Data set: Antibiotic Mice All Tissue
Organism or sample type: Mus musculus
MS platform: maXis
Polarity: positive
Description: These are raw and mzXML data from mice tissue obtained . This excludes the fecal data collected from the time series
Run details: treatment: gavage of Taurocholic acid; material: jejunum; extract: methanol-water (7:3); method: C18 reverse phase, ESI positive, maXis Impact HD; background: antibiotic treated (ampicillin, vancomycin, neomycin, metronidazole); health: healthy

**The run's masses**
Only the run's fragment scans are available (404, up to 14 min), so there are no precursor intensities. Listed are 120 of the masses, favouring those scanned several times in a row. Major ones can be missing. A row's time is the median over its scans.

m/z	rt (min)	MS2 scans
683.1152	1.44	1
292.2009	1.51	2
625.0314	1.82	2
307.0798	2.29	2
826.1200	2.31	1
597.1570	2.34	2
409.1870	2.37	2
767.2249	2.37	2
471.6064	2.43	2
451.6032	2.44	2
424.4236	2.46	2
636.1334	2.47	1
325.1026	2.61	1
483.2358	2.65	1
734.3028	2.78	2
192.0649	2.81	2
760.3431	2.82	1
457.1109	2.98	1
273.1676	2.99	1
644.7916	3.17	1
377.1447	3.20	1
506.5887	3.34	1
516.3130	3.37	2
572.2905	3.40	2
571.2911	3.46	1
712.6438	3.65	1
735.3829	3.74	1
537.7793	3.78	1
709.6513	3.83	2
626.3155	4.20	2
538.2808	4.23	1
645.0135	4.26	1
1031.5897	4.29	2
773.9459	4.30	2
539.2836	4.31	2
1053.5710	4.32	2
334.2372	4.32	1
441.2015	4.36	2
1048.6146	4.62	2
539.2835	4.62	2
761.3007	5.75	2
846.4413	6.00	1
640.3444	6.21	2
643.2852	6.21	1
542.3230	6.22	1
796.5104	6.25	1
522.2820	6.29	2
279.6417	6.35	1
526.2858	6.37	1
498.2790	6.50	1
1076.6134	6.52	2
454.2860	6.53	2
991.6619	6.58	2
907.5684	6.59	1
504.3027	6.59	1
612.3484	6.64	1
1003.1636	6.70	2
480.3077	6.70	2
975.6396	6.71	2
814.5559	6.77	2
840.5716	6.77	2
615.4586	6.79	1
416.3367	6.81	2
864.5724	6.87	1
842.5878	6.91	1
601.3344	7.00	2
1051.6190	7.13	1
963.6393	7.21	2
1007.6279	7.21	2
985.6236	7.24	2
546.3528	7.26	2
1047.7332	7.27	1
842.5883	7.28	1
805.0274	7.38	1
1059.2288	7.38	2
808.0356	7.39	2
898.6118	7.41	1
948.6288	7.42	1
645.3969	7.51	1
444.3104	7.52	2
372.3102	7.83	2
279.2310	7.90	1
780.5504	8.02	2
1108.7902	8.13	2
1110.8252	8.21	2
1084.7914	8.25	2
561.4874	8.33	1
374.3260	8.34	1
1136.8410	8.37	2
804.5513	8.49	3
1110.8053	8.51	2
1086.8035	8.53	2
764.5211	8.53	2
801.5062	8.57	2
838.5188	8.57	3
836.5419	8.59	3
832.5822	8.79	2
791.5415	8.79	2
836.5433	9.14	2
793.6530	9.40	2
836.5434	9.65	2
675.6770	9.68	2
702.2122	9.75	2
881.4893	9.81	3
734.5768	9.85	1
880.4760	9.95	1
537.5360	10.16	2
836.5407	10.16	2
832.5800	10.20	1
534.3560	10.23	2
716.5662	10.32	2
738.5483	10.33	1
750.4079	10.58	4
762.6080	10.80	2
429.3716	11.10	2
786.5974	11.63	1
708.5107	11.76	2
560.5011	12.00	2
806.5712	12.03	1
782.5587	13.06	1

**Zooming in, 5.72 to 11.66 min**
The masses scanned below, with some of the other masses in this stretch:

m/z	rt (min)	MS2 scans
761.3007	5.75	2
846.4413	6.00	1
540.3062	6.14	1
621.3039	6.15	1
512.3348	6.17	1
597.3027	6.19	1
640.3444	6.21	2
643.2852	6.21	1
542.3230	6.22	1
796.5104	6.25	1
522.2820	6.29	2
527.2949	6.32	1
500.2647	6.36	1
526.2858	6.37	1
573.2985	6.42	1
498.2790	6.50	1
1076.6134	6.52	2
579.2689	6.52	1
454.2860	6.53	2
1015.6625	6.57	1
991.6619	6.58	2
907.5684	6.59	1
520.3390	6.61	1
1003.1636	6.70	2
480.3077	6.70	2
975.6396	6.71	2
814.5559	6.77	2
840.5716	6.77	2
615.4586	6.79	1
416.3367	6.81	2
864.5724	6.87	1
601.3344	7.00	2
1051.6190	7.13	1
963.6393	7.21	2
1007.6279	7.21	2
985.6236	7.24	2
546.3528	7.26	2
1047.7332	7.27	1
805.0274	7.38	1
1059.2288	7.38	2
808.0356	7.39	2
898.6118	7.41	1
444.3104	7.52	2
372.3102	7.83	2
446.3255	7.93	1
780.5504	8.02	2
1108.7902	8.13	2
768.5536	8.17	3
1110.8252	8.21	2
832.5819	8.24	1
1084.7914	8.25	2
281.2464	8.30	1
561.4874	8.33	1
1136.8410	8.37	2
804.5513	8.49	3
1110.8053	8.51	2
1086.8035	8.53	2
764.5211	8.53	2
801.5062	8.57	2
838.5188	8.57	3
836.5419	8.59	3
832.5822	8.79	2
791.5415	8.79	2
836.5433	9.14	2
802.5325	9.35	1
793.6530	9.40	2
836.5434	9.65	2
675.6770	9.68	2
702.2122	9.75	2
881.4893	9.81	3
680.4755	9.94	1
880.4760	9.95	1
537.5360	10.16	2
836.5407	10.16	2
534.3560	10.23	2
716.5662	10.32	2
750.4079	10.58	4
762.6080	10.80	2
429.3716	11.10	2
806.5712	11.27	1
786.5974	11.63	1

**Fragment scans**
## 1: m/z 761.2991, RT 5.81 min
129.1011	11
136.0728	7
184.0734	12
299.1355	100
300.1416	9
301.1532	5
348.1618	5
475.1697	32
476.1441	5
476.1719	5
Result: Best ion formula, uncertain: C39H45N4O12+. A better scan would help confirm this. Confidence 0.71.
Fragment ions: 129.1011: C6H13N2O+; 301.1532: C17H21N2O3+; 348.1618: C10H26N3O10+; 475.1697: C23H27N2O9+; 476.1441: C25H22N3O7+
Candidates for C39H44N4O12 [M+H]+, with the chance of each: Bilirubin glucuronide, C=CC1=C(C)C(=Cc2[nH]c(Cc3[nH]c(C=C4NC(=O)C(C)=C4C=C)c(C)c3CCC(=O)O)c(CCC(=O)OC3OC(C(=O)O)C(O)C(O)C3O)c2C)NC1=O: 0.23; mono(glucosyluronic acid)bilirubin, C=CC1=C(C)C(=Cc2[nH]c(Cc3[nH]c(C=C4NC(=O)C(C)=C4C=C)c(C)c3CCC(=O)OC3OC(C(=O)O)C(O)C(O)C3O)c(CCC(=O)O)c2C)NC1=O: 0.10; C=CC1=C(C)C(=Cc2[nH]c(Cc3[nH]c(C=C4NC(=O)C(C)=C4C=C)c(C)c3CCC(=O)O)c(CCC(=O)OC3C(O)OC(C(=O)O)C(O)C3O)c2C)NC1=O: 0.05; none of these: 0.62

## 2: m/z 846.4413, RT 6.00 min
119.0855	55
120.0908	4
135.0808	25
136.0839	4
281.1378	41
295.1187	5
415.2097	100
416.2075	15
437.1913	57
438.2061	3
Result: Tentatively Eplerenone, COC(=O)C1CC2=CC(=O)CCC2(C)C23OC2CC2(C)C(CCC24CCC(=O)O4)C13 (C24H30O6, [2M+NH4]+). Another ion of the same compound would help confirm this. Confidence 0.51.
Fragment ions: 119.0855: C9H11+; 135.0808: C9H11O+; 281.1378: C15H21O5+; 415.2097: C24H31O6+; 416.2075: C23H30NO6+

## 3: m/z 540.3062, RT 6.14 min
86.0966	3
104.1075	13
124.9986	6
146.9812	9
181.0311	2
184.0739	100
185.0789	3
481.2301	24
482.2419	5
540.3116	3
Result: Best ion formula, uncertain: C26H48NNaO7P+.

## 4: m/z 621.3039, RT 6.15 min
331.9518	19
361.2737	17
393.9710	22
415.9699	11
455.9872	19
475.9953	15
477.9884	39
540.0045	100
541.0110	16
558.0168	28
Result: Best ion formula, uncertain: C29H50O12P+. A better scan would help confirm this. Much of the strong signal is not assigned to this ion.

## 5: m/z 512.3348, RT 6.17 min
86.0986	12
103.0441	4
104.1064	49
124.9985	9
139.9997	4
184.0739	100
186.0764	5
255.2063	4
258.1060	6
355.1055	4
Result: Ion formula C24H51NO8P+; adduct and structure open. A better scan would help confirm this.

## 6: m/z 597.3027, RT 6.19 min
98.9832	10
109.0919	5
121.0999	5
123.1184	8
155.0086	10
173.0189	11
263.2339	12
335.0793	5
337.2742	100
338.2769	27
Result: A weak lead: LPI 18:2, C27H49O12P, [M+H]+. A better scan would help confirm this. Confidence 0.61.
Fragment ions: 98.9832: H4O4P+; 121.0999: C9H13+; 337.2742: C21H37O3+

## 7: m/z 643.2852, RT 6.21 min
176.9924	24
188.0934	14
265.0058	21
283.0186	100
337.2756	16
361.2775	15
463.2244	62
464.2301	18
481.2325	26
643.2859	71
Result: A weak lead: LPI 20:4, C29H49O12P, [M+Na]+. Confidence 0.54.
Fragment ions: 176.9924: C3H7NaO5P+; 283.0186: C6H13NaO9P+; 643.2859: C29H49NaO12P+ precursor

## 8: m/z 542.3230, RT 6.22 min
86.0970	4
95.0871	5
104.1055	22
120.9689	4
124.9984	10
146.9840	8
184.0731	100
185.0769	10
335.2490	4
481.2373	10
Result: Probably LPC 20:5, C28H48NO7P, as [M+H]+. Confidence 0.80.
Fragment ions: 120.9689: C2H2O4P+; 146.9840: C4H4O4P+

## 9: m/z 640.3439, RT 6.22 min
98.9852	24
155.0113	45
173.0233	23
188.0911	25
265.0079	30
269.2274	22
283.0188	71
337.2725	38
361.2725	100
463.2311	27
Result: C29H55NO12P+; most likely C29H54NO12P as [M+H]+. No structure assigned. A better scan would help confirm this. Confidence 0.72.
Fragment ions: 188.0911: C8H14NO4+; 337.2725: C21H37O3+; 361.2725: C23H37O3+
Candidates for C29H54NO12P [M+H]+, with the chance of each: Hexosyl LPE 18:2, CCCCCC=CCC=CCCCCCCCC(=O)OC(CO)COP(=O)(O)OCCNC1OC(CO)C(O)C(O)C1O: 0.17; CCCCCC=CCC=CCCCCCCCC(=O)OCC(O)COP(=O)(O)OCCNCC1(O)OCC(O)C(O)C1O: 0.13; CCCCCC=CCC=CCCCCCCCC(=O)OC(CO)COP(=O)(O)OCCNCC1(O)OCC(O)C(O)C1O: 0.12; none of these: 0.58

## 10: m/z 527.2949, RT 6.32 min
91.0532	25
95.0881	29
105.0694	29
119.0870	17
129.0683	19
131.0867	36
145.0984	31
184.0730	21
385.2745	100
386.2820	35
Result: Ion formula C27H45NO7P+; adduct and structure open. The selected precursor is its M+1 isotope peak. Confidence 0.93.

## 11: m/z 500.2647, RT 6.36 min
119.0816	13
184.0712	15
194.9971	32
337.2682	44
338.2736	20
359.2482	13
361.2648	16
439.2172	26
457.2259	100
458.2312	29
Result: No annotation.

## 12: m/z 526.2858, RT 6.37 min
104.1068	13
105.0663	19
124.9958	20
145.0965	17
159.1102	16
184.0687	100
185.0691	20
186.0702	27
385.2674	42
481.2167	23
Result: Mass differences fit C2H8NO4P to 385.2674. Low-mass fragments fit 145.0965 C6H13N2O2+, 104.1068 C5H14NO+.

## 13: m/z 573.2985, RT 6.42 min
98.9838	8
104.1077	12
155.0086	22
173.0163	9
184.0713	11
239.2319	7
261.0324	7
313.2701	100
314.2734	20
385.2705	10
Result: Ion formula C25H50O12P+; adduct and structure open. Much of the strong signal is not assigned to this ion.

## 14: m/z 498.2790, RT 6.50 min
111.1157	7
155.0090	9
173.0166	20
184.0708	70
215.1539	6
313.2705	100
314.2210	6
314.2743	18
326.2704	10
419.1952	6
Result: Best ion formula, uncertain: C22H45NO9P+. A better scan would help confirm this.

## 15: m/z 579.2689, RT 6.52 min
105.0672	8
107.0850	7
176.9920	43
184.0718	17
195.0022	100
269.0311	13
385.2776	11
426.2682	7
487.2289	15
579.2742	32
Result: A weak lead: LPG 22:6, C28H45O9P, [M+Na]+. A better scan would help confirm this. Confidence 0.68.
Fragment ions: 107.0850: C8H11+; 176.9920: C3H7NaO5P+; 195.0022: C3H9NaO6P+; 579.2742: C28H45NaO9P+ precursor

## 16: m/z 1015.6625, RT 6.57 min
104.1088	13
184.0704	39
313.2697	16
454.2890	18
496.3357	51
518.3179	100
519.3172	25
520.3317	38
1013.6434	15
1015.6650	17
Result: Best ion formula, uncertain: C48H100N2NaO14P2+. The selected precursor is its M+2 isotope peak. Confidence 0.67.

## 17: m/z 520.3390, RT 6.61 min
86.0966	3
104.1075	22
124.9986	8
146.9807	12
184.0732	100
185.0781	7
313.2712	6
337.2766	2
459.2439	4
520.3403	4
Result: A weak lead: LPC 18:2, C26H50NO7P, [M+H]+. Confidence 0.54.
Fragment ions: 104.1075: C5H14NO+; 124.9986: C2H6O4P+; 520.3403: C26H51NO7P+ precursor

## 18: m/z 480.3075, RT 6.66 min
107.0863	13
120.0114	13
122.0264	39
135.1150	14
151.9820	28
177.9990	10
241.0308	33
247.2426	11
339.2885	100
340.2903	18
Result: Ion formula C23H47NO7P+; adduct and structure open. A better scan would help confirm this.

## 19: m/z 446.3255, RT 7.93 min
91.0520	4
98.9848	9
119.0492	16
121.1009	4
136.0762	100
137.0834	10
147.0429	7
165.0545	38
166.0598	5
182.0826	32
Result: Ion formula C27H44NO4+; adduct and structure open. Confidence 0.97. Class: Carboxylic acids and derivatives. A better scan would help confirm this.
Fragment ions: 119.0492: C8H7O+; 121.1009: C9H13+; 136.0762: C8H10NO+; 147.0429: C9H7O2+; 165.0545: C9H9O3+

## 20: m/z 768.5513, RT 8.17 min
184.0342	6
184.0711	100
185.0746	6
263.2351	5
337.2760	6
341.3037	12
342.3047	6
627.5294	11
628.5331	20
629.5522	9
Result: Ion formula C43H79NO8P+; adduct and structure open.

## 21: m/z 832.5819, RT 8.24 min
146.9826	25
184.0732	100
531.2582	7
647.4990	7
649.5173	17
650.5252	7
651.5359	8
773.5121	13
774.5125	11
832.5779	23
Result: Best ion formula, uncertain: C46H84NNaO8P+. Confidence 0.61.
Fragment ions: 651.5359: C43H71O4+; 774.5125: C43H76NaO8P+•; 832.5779: C46H84NNaO8P+ precursor

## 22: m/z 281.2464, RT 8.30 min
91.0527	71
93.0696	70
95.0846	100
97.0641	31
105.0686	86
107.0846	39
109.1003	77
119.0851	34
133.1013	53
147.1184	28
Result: A weak lead: FA 18:2, C18H32O2, [M+H]+. Confidence 0.56.
Fragment ions: 93.0696: C7H9+; 95.0846: C7H11+; 97.0641: C6H9O+; 105.0686: C8H9+; 107.0846: C8H11+; 109.1003: C8H13+; 119.0851: C9H11+; 133.1013: C10H13+

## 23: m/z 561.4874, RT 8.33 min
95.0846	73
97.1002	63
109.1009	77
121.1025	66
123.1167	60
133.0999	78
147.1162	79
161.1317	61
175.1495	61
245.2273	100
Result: Comes out with scan 22, and together they fit one molecule, C18H32O2, as [M+H]+ there and [2M+H]+ here. So this ion is probably C36H65O4+.
Fragment ions: 95.0846: C7H11+; 97.1002: C7H13+; 109.1009: C8H13+; 123.1167: C9H15+; 133.0999: C10H13+; 147.1162: C11H15+; 161.1317: C12H17+

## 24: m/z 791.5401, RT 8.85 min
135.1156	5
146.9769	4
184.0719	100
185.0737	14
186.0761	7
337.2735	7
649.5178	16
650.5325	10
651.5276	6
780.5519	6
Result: A weak lead: PE 40:7, C45H76NO8P, [M+H]+. The selected precursor is its M+1 isotope peak. Confidence 0.64.

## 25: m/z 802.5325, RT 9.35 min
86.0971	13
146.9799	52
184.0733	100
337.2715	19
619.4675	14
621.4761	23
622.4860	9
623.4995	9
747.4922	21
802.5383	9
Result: Probably PC 38:8, C46H76NO8P, as [M+H]+. Confidence 0.85.
Fragment ions: 86.0971: C5H12N+; 337.2715: C21H37O3+; 747.4922: C43H72O8P+; 802.5383: C46H77NO8P+ precursor

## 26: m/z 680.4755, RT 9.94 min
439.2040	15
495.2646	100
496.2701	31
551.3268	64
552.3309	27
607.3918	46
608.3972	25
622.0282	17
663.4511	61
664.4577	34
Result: [M+NH4]+ of C42H63O4P, probably Tris(2,4-di-tert-butylphenyl)phosphate, CC(C)(C)c1ccc(OP(=O)(Oc2ccc(C(C)(C)C)cc2C(C)(C)C)Oc2ccc(C(C)(C)C)cc2C(C)(C)C)c(C(C)(C)C)c1. Confidence 0.79. Class: Organic phosphoric acids and derivatives.
Fragment ions: 439.2040: C26H32O4P+; 495.2646: C30H40O4P+; 551.3268: C34H48O4P+; 607.3918: C38H56O4P+; 608.3972: C38H57O4P+•; 663.4511: C42H64O4P+; 664.4577: C42H65O4P+•
Candidates for C42H63O4P [M+NH4]+, with the chance of each: Tris(2,4-di-tert-butylphenyl)phosphate, CC(C)(C)c1ccc(OP(=O)(Oc2ccc(C(C)(C)C)cc2C(C)(C)C)Oc2ccc(C(C)(C)C)cc2C(C)(C)C)c(C(C)(C)C)c1: 0.79; none of these: 0.21

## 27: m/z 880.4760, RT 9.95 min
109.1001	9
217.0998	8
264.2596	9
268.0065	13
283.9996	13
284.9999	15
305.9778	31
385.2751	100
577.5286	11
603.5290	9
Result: Low-mass fragments fit 109.1001 C8H13+.

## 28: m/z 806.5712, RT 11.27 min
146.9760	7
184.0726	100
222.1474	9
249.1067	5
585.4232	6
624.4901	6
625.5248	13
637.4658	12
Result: Best ion formula, uncertain: C46H81NO8P+. Confidence 0.56.
Fragment ions: 222.1474: C13H20NO2+

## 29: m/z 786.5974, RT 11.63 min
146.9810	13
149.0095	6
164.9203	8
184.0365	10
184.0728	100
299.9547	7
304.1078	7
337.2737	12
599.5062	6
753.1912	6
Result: Best ion formula, uncertain: C44H85NO8P+. Confidence 0.89.
Fragment ions: 184.0365: C4H11NO5P+; 304.1078: C16H19NO3P+; 337.2737: C21H37O3+

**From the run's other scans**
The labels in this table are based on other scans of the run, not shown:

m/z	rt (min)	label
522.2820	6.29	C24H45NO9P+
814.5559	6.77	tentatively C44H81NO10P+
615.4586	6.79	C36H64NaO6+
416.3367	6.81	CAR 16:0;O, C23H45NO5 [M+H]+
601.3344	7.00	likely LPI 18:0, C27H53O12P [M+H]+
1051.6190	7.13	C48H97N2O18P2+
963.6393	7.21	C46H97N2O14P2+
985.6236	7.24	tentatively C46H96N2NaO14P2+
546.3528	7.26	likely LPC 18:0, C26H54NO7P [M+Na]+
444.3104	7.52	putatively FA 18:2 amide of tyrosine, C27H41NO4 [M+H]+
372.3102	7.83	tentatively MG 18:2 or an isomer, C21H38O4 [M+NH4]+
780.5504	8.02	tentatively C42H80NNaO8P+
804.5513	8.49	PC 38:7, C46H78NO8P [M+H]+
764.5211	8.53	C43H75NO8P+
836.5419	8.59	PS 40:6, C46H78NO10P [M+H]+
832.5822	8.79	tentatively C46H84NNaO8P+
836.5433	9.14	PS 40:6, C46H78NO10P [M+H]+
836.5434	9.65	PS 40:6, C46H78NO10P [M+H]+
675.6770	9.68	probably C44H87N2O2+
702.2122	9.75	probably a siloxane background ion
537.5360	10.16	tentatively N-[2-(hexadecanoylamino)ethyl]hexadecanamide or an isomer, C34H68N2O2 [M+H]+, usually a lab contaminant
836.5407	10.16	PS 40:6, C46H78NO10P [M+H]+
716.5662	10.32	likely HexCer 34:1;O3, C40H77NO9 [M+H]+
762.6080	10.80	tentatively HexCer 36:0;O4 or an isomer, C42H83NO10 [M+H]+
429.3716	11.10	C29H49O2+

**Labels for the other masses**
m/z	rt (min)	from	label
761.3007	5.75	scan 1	tentatively C39H45N4O12+
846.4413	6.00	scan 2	tentatively Eplerenone, C24H30O6 [2M+NH4]+
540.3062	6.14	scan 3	tentatively C26H48NNaO7P+
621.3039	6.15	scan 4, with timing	probably [M+H]+ of the molecule that gives 643.2852 (tentatively LPI 20:4)
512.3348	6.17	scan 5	probably C24H51NO8P+
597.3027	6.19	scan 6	tentatively LPI 18:2, C27H49O12P [M+H]+
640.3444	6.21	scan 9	probably C29H54NO12P [M+H]+
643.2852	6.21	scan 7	tentatively LPI 20:4, C29H49O12P [M+Na]+
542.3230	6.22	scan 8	likely LPC 20:5, C28H48NO7P [M+H]+
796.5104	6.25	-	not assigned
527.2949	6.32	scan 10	perhaps an isotope peak of C27H45NO7P+
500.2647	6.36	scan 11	not assigned
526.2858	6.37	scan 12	not assigned
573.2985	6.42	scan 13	probably C25H50O12P+ (the spectrum may be mixed)
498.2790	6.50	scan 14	tentatively C22H45NO9P+
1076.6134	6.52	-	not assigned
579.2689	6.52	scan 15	tentatively LPG 22:6, C28H45O9P [M+Na]+
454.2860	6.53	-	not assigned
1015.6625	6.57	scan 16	perhaps an isotope peak of C48H100N2NaO14P2+
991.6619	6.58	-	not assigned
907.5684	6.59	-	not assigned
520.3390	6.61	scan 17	tentatively LPC 18:2, C26H50NO7P [M+H]+
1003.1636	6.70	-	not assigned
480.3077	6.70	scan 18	probably C23H47NO7P+
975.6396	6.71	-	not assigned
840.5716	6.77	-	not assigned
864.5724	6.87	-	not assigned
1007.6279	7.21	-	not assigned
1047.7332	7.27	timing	probably [2M+H]+ of the molecule that gives 546.3528 (likely LPC 18:0)
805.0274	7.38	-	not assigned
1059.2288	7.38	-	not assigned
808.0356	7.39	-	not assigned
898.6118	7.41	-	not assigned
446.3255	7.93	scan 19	probably C27H44NO4+
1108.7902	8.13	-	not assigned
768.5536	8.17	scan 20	probably C43H79NO8P+
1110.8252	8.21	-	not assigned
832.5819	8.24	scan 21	tentatively C46H84NNaO8P+
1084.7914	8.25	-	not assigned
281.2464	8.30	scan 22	tentatively FA 18:2, C18H32O2 [M+H]+
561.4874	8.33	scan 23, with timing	probably [2M+H]+ of the molecule that gives 281.2464 (tentatively FA 18:2)
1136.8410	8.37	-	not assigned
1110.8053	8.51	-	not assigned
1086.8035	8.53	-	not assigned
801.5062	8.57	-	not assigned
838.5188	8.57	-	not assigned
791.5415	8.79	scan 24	perhaps an isotope peak of C45H77NO8P+
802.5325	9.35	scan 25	likely PC 38:8, C46H76NO8P [M+H]+
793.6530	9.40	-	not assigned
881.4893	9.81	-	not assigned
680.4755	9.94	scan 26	likely Tris(2,4-di-tert-butylphenyl)phosphate, C42H63O4P [M+NH4]+, usually a lab contaminant
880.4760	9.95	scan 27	not assigned
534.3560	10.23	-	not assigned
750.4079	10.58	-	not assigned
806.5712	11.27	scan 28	tentatively C46H81NO8P+
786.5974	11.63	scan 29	tentatively C44H85NO8P+

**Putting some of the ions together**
- At 6.21 min, 2 masses probably come from one molecule, tentatively LPI 20:4 (C29H49O12P): 643.2852 [M+Na]+ and 621.3039 [M+H]+.
- At 7.26 min, 2 masses probably come from one molecule, likely LPC 18:0 (C26H54NO7P): 546.3528 [M+Na]+ and 1047.7332 [2M+H]+.
- At 8.30 min, 2 masses probably come from one molecule, tentatively FA 18:2 (C18H32O2): 281.2464 [M+H]+ and 561.4874 [2M+H]+.